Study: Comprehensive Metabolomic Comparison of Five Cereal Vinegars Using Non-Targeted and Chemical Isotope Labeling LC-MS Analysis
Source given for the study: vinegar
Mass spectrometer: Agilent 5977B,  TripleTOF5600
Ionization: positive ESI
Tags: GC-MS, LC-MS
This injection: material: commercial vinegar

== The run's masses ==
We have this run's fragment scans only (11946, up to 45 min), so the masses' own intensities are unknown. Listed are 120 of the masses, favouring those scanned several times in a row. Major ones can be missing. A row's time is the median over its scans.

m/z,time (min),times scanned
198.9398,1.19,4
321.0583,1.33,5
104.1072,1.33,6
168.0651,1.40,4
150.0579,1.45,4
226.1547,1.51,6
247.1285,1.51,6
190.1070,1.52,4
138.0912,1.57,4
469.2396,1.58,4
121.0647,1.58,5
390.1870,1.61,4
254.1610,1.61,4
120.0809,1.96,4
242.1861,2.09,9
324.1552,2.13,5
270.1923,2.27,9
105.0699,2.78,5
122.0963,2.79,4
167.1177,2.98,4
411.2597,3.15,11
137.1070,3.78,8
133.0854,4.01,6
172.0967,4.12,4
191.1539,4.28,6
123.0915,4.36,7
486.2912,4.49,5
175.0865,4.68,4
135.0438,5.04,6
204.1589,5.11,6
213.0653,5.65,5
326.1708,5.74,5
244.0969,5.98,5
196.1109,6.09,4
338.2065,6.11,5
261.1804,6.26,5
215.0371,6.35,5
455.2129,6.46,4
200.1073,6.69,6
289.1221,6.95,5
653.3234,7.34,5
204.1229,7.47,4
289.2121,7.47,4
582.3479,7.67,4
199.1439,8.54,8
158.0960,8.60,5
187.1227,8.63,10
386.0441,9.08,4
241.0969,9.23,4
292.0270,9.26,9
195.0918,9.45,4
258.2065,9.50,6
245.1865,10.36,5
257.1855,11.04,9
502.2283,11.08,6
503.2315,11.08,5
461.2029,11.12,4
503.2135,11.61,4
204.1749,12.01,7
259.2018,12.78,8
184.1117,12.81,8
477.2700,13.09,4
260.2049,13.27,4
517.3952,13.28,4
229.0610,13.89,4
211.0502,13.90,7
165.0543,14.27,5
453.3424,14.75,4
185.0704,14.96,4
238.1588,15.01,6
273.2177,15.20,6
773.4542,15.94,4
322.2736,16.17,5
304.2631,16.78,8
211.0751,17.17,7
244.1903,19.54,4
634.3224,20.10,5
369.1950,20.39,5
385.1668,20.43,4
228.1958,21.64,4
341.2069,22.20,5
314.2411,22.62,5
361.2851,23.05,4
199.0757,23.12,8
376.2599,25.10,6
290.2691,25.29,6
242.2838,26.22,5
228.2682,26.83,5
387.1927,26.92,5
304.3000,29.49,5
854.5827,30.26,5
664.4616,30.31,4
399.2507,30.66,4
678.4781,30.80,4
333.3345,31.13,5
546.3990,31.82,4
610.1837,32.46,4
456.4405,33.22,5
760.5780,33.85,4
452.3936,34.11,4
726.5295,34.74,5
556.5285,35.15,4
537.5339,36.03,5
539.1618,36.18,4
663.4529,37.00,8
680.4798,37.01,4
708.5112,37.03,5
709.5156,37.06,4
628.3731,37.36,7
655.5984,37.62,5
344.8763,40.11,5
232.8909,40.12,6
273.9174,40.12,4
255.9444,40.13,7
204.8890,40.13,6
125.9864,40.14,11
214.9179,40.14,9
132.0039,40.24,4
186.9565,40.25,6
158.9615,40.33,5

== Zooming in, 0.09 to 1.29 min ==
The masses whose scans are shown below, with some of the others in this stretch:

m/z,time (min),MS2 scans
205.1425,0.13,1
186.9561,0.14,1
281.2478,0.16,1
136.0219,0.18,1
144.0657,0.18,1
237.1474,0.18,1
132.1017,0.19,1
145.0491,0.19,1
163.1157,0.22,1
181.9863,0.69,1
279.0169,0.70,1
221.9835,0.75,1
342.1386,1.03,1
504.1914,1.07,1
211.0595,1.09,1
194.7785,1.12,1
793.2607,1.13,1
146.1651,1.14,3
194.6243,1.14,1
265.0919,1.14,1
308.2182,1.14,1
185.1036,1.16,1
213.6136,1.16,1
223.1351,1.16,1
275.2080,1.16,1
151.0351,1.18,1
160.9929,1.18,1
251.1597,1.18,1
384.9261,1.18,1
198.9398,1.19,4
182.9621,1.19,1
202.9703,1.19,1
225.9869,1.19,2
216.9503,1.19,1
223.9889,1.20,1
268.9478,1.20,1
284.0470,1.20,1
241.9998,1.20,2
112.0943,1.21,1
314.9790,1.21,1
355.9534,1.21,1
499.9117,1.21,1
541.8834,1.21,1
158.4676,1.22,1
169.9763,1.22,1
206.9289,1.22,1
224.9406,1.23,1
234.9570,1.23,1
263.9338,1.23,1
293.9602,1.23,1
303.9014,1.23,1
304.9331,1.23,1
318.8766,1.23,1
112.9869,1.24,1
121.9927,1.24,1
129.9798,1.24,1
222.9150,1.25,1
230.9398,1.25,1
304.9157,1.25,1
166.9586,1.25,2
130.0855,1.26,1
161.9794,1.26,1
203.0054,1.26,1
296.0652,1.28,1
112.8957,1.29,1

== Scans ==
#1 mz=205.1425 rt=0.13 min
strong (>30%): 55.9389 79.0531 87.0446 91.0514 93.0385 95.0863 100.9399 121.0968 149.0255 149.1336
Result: Ion formula probably C10H21O4+. Much of the strong signal is not assigned to this ion.

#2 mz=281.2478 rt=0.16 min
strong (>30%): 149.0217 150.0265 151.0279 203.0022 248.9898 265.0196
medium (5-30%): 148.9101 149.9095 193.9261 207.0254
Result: Ion formula probably C18H33O2+. This spectrum alone may not be enough to confirm it. Much of the strong signal is not assigned to this ion.

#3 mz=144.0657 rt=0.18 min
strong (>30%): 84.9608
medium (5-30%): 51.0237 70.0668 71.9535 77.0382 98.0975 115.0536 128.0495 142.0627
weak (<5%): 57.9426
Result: Neutral losses: C2H2O3 to 70.0668. Low-mass fragments fit 77.0382 C6H5+, 51.0237 C4H3+.

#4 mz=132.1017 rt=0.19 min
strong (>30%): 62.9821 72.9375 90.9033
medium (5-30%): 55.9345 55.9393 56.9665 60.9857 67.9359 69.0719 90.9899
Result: Composition C6H14NO2+; not identified further. Much of the strong signal is not assigned to this ion.

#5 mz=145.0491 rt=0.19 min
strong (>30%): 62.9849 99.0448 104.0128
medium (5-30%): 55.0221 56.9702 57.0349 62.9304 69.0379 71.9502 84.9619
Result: Ion formula probably C6H9O4+. Much of the strong signal is not assigned to this ion.

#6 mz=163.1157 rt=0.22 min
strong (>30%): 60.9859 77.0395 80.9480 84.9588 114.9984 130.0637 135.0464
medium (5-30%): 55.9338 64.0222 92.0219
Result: No confident match or formula.

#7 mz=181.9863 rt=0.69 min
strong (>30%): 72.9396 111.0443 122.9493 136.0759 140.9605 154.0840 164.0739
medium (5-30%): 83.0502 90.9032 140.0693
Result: Not annotated.

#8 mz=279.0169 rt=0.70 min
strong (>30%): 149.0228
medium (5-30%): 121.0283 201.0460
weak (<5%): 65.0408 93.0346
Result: Formula candidates: C9H11O8S+, score 0.21.

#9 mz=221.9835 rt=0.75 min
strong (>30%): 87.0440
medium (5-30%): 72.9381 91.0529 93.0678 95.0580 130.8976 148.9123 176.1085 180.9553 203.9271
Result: No annotation.

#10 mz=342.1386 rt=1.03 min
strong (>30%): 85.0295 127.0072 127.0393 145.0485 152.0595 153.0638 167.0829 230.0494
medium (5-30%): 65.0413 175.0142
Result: Composition C12H24NO10+; not identified further.

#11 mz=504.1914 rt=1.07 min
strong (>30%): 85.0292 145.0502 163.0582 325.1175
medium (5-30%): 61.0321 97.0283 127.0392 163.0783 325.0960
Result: Composition C18H34NO15+; not identified further.
Assigned peaks: 325.1175 C15H19NO7+• | 145.0502 C6H9O4+ | 127.0392 C6H7O3+ | 97.0283 C5H5O2+ | 85.0292 C4H5O2+

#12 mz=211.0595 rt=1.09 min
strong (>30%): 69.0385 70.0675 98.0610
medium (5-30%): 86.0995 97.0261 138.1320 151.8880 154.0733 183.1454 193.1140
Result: No annotation.

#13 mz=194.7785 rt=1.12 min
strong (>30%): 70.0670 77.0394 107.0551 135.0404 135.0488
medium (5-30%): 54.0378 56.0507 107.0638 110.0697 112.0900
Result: No annotation.

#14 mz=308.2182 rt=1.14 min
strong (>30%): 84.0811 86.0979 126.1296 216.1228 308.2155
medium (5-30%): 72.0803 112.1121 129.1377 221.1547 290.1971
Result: Low-mass fragments fit 112.1121 C7H14N+, 84.0811 C5H10N+, 72.0803 C4H10N+. Commonly read as 84.0811 (lysine or pipecolate immonium), though other structures fit.

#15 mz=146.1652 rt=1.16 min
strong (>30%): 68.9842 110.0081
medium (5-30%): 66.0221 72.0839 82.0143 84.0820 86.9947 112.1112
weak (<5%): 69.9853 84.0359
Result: Composition C7H20N3+; not identified further. Much of the strong signal is not assigned to this ion.

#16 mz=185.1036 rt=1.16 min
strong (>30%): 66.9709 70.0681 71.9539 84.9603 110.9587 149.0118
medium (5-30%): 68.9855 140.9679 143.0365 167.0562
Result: Unknown.

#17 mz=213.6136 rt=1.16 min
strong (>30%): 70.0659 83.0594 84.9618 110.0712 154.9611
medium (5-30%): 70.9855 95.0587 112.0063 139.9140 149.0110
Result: Unassigned.

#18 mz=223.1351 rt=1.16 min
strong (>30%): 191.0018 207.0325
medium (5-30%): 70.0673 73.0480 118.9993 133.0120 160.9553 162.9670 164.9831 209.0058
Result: Reads as siloxane background ion.

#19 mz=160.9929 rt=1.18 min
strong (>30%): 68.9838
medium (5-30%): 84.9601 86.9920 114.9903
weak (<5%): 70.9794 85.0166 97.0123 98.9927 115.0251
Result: Reads as inorganic or metal-containing ion.

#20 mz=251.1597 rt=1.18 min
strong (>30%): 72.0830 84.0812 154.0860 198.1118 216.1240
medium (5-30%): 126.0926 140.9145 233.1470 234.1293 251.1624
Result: Neutral losses: H2O + NH3 to 216.1240. Low-mass fragments fit 84.0812 C5H10N+. Commonly read as 84.0812 (lysine or pipecolate immonium), though other structures fit.

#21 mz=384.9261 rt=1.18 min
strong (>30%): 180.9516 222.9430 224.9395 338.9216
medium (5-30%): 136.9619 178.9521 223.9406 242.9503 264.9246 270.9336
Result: Reads as inorganic or metal-containing ion.

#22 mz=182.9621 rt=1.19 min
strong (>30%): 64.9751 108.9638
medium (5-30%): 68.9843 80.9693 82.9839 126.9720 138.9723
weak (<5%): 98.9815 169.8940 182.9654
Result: Reads as inorganic or metal-containing ion.

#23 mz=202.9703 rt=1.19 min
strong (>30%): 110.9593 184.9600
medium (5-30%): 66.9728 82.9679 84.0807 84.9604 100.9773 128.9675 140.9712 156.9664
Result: Reads as inorganic or metal-containing ion.

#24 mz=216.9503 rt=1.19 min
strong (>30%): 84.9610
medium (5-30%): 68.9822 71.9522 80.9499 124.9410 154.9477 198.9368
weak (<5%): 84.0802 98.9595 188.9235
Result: Reads as inorganic or metal-containing ion.

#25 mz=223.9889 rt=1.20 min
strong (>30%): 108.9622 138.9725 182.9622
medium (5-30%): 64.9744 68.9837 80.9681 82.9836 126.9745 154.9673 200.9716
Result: Reads as inorganic or metal-containing ion.

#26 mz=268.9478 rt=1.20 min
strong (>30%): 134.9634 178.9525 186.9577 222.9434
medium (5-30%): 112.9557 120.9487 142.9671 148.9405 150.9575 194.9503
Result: Reads as inorganic or metal-containing ion.

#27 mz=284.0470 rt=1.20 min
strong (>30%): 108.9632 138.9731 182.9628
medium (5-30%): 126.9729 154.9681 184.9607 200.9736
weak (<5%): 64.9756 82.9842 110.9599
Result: Reads as inorganic or metal-containing ion.

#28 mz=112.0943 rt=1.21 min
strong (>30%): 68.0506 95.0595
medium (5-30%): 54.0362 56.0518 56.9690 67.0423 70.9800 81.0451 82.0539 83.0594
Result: Not annotated.

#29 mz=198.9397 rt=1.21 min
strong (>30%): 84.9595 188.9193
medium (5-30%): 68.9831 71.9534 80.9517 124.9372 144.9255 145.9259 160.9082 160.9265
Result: Reads as inorganic or metal-containing ion. This scan alone may not settle the call.

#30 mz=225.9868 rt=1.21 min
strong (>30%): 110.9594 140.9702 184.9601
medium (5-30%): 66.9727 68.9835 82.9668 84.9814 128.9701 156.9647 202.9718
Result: Reads as inorganic or metal-containing ion.

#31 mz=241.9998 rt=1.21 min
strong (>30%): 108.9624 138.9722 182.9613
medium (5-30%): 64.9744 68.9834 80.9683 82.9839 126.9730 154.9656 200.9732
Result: Reads as inorganic or metal-containing ion.

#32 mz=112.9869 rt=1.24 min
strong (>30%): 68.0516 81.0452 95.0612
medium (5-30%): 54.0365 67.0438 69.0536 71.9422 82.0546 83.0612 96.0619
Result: Ion formula probably C4HO4+. Much of the strong signal is not assigned to this ion.

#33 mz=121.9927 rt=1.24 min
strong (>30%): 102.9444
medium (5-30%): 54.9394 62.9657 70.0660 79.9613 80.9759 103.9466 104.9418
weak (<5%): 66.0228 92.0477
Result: Reads as inorganic or metal-containing ion. This scan alone may not settle the call.

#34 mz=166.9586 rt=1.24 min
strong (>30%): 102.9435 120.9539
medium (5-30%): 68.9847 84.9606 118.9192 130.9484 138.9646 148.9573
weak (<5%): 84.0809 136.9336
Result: Reads as inorganic or metal-containing ion.

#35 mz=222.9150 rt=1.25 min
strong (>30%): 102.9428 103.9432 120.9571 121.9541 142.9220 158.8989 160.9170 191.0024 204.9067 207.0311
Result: Neutral losses: CH2O2 + H2O to 158.8989.

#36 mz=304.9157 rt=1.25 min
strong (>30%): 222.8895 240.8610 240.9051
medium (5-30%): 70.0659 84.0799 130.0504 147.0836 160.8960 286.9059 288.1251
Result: Low-mass fragments fit 84.0799 C5H10N+, 70.0659 C4H8N+.

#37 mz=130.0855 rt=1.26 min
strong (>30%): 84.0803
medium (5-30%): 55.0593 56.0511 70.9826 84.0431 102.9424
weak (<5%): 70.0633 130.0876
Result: Composition C6H12NO2+; not identified further. This scan alone may not settle the call.
Assigned peaks: 130.0876 C6H12NO2+ precursor | 84.0803 C5H10N+

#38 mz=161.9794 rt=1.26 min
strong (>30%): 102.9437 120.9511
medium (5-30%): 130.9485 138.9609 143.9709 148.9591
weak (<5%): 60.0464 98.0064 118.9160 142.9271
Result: Reads as inorganic or metal-containing ion.

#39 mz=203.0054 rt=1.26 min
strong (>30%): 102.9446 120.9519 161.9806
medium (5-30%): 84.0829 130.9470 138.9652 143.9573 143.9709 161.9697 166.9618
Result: Reads as inorganic or metal-containing ion.

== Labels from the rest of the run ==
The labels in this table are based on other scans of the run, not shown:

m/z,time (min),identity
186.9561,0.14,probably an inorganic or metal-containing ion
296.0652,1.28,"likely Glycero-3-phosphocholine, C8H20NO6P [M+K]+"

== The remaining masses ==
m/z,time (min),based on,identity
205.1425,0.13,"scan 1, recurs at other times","tentatively C10H21O4+ (the spectrum may be mixed) (perhaps background, or a peak's tail)"
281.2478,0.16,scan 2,tentatively C18H33O2+ (the spectrum may be mixed)
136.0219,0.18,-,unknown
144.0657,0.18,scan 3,unknown
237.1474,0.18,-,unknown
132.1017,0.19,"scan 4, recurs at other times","probably C6H14NO2+ (the spectrum may be mixed) (perhaps background, or a peak's tail)"
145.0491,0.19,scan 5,tentatively C6H9O4+ (the spectrum may be mixed)
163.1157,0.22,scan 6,unknown
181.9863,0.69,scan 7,unknown
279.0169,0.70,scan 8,unknown
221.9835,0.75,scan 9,unknown
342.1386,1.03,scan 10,probably C12H24NO10+
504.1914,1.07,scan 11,C18H34NO15+
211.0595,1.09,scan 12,unknown
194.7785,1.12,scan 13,unknown
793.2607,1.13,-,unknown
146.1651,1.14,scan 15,probably C7H20N3+ (the spectrum may be mixed)
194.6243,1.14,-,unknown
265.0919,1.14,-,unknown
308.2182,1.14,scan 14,unknown
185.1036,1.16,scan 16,unknown
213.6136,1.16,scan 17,unknown
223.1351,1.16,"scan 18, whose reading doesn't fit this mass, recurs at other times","unknown (perhaps background, or a peak's tail)"
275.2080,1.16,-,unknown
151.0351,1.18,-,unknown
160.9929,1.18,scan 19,probably an inorganic or metal-containing ion
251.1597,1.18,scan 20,unknown
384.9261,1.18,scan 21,probably an inorganic or metal-containing ion
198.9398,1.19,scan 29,probably an inorganic or metal-containing ion
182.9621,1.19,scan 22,probably an inorganic or metal-containing ion
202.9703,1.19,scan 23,probably an inorganic or metal-containing ion
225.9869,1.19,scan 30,probably an inorganic or metal-containing ion
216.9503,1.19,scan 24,probably an inorganic or metal-containing ion
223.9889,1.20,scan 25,probably an inorganic or metal-containing ion
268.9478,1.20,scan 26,probably an inorganic or metal-containing ion
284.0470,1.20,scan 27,probably an inorganic or metal-containing ion
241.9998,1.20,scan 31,probably an inorganic or metal-containing ion
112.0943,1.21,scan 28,unknown
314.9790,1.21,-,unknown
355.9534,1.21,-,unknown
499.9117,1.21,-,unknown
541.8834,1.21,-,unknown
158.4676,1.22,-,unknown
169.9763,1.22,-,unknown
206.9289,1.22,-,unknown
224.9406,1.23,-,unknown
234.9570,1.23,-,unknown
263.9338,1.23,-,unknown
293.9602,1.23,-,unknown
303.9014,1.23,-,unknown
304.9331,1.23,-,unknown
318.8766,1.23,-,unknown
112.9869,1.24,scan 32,tentatively C4HO4+ (the spectrum may be mixed)
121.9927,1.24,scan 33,probably an inorganic or metal-containing ion
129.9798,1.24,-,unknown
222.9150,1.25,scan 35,unknown
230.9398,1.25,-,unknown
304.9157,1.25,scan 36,unknown
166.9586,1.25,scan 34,probably an inorganic or metal-containing ion
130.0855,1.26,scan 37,probably C6H12NO2+
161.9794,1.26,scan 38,probably an inorganic or metal-containing ion
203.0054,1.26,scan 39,probably an inorganic or metal-containing ion
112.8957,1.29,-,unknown